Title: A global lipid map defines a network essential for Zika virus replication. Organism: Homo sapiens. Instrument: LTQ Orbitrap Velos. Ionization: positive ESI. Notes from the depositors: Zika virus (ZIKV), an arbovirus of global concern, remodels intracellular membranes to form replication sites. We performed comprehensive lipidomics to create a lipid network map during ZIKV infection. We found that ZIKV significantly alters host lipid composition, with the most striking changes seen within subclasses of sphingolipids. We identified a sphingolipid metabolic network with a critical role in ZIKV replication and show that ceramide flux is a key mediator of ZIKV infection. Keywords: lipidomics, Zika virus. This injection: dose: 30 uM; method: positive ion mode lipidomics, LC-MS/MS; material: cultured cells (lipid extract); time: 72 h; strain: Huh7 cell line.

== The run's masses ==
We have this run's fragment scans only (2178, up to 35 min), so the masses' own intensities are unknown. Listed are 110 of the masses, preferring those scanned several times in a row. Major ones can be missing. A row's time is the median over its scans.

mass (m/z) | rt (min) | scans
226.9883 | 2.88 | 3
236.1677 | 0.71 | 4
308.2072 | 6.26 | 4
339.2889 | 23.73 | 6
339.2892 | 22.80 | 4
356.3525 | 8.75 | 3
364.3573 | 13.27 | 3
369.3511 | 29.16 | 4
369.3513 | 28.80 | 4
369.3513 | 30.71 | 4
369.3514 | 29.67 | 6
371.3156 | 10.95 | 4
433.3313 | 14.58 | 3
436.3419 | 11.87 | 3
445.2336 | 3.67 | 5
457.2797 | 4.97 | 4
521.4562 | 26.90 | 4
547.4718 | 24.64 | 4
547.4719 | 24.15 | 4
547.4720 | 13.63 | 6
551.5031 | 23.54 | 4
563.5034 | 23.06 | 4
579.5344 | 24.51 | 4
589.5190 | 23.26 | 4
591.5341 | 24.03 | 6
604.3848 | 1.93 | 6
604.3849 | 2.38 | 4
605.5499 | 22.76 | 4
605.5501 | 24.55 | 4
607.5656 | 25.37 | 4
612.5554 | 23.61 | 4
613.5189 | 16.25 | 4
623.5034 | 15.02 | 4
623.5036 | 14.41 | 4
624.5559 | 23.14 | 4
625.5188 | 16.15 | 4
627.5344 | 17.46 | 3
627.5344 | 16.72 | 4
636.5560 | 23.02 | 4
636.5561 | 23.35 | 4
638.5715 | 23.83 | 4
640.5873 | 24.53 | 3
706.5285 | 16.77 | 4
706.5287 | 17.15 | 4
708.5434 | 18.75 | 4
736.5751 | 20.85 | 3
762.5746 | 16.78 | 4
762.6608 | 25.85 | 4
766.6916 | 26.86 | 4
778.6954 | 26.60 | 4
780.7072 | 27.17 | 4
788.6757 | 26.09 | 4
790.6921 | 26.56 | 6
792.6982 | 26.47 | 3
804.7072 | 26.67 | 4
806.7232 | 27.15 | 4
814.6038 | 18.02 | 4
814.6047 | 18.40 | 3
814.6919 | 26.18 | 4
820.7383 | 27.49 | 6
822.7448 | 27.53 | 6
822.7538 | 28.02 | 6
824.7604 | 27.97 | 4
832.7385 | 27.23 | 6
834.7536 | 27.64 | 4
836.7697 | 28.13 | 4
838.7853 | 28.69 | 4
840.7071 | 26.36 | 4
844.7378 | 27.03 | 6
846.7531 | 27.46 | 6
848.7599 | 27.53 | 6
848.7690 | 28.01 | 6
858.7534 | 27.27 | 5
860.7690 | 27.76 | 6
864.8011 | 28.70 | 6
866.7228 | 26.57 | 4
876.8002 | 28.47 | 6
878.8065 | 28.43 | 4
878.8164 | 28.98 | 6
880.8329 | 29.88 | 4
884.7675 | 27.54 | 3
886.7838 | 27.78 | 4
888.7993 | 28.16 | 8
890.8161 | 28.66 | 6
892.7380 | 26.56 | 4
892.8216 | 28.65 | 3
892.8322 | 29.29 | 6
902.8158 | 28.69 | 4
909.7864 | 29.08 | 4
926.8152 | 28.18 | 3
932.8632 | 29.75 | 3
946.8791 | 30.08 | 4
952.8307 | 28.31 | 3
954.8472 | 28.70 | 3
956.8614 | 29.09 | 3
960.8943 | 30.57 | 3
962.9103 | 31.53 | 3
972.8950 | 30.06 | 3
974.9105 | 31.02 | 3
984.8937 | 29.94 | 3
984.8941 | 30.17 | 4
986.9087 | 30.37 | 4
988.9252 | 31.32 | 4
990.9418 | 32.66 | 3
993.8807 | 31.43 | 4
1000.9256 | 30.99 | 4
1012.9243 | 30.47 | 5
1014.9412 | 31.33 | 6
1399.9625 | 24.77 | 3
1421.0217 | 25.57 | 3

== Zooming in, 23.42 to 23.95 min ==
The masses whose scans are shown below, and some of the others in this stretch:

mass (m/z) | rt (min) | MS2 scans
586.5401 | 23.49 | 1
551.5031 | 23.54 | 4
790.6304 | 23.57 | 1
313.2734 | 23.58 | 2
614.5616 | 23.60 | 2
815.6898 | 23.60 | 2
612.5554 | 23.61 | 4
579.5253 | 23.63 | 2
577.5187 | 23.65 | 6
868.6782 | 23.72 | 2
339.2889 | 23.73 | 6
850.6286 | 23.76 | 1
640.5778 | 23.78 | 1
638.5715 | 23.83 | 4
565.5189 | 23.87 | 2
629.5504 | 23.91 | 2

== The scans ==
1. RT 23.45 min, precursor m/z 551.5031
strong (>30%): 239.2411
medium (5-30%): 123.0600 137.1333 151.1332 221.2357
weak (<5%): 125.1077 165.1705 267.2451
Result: The ion is C35H67O4+. This scan alone may not settle the call. Much of the strong signal is not assigned to this ion.

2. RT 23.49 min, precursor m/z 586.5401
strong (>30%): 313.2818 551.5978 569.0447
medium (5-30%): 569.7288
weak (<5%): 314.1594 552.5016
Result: Tentative composition C35H72NO5+. Much of the strong signal is not assigned to this ion.

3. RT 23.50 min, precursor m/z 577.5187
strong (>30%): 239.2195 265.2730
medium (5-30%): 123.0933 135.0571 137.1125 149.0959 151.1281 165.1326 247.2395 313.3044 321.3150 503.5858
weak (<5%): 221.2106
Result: The ion is C37H69O4+. This scan alone may not settle the call. Much of the strong signal is not assigned to this ion.

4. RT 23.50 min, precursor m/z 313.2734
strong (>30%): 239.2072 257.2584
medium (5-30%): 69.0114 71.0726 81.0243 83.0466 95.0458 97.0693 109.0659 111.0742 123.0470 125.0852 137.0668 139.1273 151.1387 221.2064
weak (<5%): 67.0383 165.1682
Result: Tentative composition C19H37O3+. This scan alone may not settle the call. Much of the strong signal is not assigned to this ion.

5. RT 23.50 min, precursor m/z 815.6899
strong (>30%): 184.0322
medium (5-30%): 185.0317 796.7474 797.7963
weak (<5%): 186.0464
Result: A weak lead: SM 42:2;O2, C47H93N2O6P, [M+H]+. What was isolated is the M+2 isotope of that ion.

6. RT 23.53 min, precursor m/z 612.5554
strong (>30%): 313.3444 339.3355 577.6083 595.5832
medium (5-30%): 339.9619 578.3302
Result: The ion is C37H74NO5+. This scan alone may not settle the call. Much of the strong signal is not assigned to this ion.

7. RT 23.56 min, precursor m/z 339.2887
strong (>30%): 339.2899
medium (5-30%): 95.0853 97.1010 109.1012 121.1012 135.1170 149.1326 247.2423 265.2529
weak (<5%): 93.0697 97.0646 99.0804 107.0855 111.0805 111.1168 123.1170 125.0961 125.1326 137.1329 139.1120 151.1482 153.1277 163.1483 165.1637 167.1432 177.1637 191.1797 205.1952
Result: The ion is C21H39O3+.
Peaks:
93.0697 C7H9+
95.0853 C7H11+
97.0646 C6H9O+
97.1010 C7H13+
99.0804 C6H11O+
107.0855 C8H11+
109.1012 C8H13+
111.0805 C7H11O+
111.1168 C8H15+
121.1012 C9H13+
123.1170 C9H15+
125.0961 C8H13O+
125.1326 C9H17+
135.1170 C10H15+
137.1329 C10H17+
139.1120 C9H15O+
149.1326 C11H17+ (loss of C10H22O3)
151.1482 C11H19+ (loss of C10H20O3)
153.1277 C10H17O+ (loss of C11H22O2)
163.1483 C12H19+ (loss of C9H20O3)
165.1637 C12H21+ (loss of C9H18O3)
167.1432 C11H19O+ (loss of C10H20O2)
177.1637 C13H21+ (loss of C8H18O3)
191.1797 C14H23+ (loss of C7H16O3)
205.1952 C15H25+ (loss of C6H14O3)
247.2423 C18H31+ (loss of C3H8O3)
265.2529 C18H33O+ (loss of C3H6O2)
339.2899 C21H39O3+ precursor

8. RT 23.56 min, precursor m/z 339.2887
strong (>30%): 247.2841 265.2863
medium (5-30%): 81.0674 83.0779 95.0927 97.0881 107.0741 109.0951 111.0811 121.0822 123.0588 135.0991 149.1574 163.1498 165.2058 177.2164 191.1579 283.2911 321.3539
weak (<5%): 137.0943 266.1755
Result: The ion is C21H39O3+. This scan alone may not settle the call. Much of the strong signal is not assigned to this ion.

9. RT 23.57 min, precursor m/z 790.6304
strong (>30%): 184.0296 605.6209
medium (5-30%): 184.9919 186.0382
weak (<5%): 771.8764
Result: Tentative composition C44H89NO8P+. This scan alone may not settle the call.

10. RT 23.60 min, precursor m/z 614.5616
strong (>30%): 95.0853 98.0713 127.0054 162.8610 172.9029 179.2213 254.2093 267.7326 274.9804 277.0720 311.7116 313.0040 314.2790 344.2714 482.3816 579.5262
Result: Tentative composition C37H74NO5+. What was isolated is the M+2 isotope of that ion.

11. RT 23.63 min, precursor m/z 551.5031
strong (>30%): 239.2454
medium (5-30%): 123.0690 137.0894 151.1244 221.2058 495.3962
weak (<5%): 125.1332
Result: The ion is C35H67O4+. This scan alone may not settle the call. Much of the strong signal is not assigned to this ion.

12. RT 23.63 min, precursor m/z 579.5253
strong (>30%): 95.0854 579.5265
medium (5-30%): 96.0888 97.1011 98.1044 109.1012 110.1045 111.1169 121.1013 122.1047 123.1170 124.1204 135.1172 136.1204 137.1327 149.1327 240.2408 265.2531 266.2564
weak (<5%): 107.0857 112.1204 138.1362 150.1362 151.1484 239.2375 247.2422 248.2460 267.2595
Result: Tentative composition C37H69O4+.

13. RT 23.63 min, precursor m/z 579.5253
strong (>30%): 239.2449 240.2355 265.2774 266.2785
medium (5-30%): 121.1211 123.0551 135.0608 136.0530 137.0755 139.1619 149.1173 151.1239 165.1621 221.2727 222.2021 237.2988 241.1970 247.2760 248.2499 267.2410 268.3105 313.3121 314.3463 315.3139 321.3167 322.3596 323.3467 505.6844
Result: Tentative composition C37H69O4+. What was isolated is the M+2 isotope of that ion.

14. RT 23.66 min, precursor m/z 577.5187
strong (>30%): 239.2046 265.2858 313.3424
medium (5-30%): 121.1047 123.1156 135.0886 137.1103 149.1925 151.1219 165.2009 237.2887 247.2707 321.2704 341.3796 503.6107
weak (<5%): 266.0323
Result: Tentative composition C37H69O4+. Much of the strong signal is not assigned to this ion.

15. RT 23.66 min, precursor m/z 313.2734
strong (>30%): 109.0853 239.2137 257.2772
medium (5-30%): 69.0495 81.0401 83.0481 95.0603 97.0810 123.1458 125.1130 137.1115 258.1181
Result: Tentative composition C19H37O3+. This scan alone may not settle the call. Much of the strong signal is not assigned to this ion.

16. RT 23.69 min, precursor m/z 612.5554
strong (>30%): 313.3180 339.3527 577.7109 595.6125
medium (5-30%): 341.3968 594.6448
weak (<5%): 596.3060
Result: Tentative composition C37H74NO5+. Much of the strong signal is not assigned to this ion.

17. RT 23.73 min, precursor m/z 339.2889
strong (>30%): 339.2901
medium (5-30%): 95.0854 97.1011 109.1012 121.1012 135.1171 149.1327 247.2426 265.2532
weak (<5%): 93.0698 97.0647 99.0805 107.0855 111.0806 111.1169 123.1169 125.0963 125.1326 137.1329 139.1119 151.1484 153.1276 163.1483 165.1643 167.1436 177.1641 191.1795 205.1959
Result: C21H39O3+; most likely C21H40O4 as [M+H-H2O]+. No structure assigned.
Peaks:
93.0698 C7H9+
95.0854 C7H11+
97.0647 C6H9O+
97.1011 C7H13+
99.0805 C6H11O+
107.0855 C8H11+
109.1012 C8H13+
111.0806 C7H11O+
111.1169 C8H15+
121.1012 C9H13+
123.1169 C9H15+
125.0963 C8H13O+
125.1326 C9H17+
135.1171 C10H15+
137.1329 C10H17+
139.1119 C9H15O+
149.1327 C11H17+ (loss of C10H22O3)
151.1484 C11H19+ (loss of C10H20O3)
153.1276 C10H17O+ (loss of C11H22O2)
163.1483 C12H19+ (loss of C9H20O3)
165.1643 C12H21+ (loss of C9H18O3)
167.1436 C11H19O+ (loss of C10H20O2)
177.1641 C13H21+ (loss of C8H18O3)
191.1795 C14H23+ (loss of C7H16O3)
205.1959 C15H25+ (loss of C6H14O3)
247.2426 C18H31+ (loss of C3H8O3)
265.2532 C18H33O+ (loss of C3H6O2)
339.2901 C21H39O3+ precursor

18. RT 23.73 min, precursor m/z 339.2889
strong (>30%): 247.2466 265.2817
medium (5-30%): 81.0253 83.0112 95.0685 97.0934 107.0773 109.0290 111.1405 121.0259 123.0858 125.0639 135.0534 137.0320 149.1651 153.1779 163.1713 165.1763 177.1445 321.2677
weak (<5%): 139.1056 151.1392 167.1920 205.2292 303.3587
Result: The ion is C21H39O3+. This scan alone may not settle the call. Much of the strong signal is not assigned to this ion.

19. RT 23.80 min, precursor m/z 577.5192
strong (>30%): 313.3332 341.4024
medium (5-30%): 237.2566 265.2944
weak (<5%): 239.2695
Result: The ion is C37H69O4+. This scan alone may not settle the call. Much of the strong signal is not assigned to this ion.

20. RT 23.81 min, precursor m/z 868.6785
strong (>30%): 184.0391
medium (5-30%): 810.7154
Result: Tentative composition C50H95NO8P+.
Peaks:
184.0391 C11H6NO2+

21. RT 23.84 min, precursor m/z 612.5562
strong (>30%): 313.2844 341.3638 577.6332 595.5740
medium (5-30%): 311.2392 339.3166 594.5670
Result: Tentative composition C37H74NO5+. Much of the strong signal is not assigned to this ion.

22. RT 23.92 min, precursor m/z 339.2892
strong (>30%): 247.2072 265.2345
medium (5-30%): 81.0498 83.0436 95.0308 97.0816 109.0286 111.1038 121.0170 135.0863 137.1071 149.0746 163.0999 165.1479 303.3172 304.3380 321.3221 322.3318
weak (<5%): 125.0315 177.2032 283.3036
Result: The ion is C21H39O3+. This scan alone may not settle the call. Much of the strong signal is not assigned to this ion.

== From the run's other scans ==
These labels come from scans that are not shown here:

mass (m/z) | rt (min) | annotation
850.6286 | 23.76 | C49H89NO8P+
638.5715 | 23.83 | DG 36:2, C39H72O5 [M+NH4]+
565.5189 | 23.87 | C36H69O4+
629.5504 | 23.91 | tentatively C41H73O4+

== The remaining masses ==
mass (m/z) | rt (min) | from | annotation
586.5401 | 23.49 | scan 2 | tentatively C35H72NO5+ (the spectrum may be mixed)
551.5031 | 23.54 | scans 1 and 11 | probably C35H67O4+ (the spectrum may be mixed)
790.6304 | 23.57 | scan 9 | tentatively C44H89NO8P+
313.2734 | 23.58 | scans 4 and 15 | tentatively C19H37O3+ (the spectrum may be mixed)
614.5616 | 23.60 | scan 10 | perhaps an isotope peak of C37H74NO5+
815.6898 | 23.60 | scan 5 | perhaps an isotope peak of C47H94N2O6P+
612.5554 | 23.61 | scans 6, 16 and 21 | probably C37H74NO5+ (the spectrum may be mixed)
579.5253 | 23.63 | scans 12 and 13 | perhaps an isotope peak of C37H69O4+
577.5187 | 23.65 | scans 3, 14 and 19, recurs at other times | probably C37H69O4+ (the spectrum may be mixed) (perhaps background, or a peak's tail)
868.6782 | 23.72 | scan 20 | tentatively C50H95NO8P+
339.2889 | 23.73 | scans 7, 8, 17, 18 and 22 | probably C21H40O4 [M+H-H2O]+
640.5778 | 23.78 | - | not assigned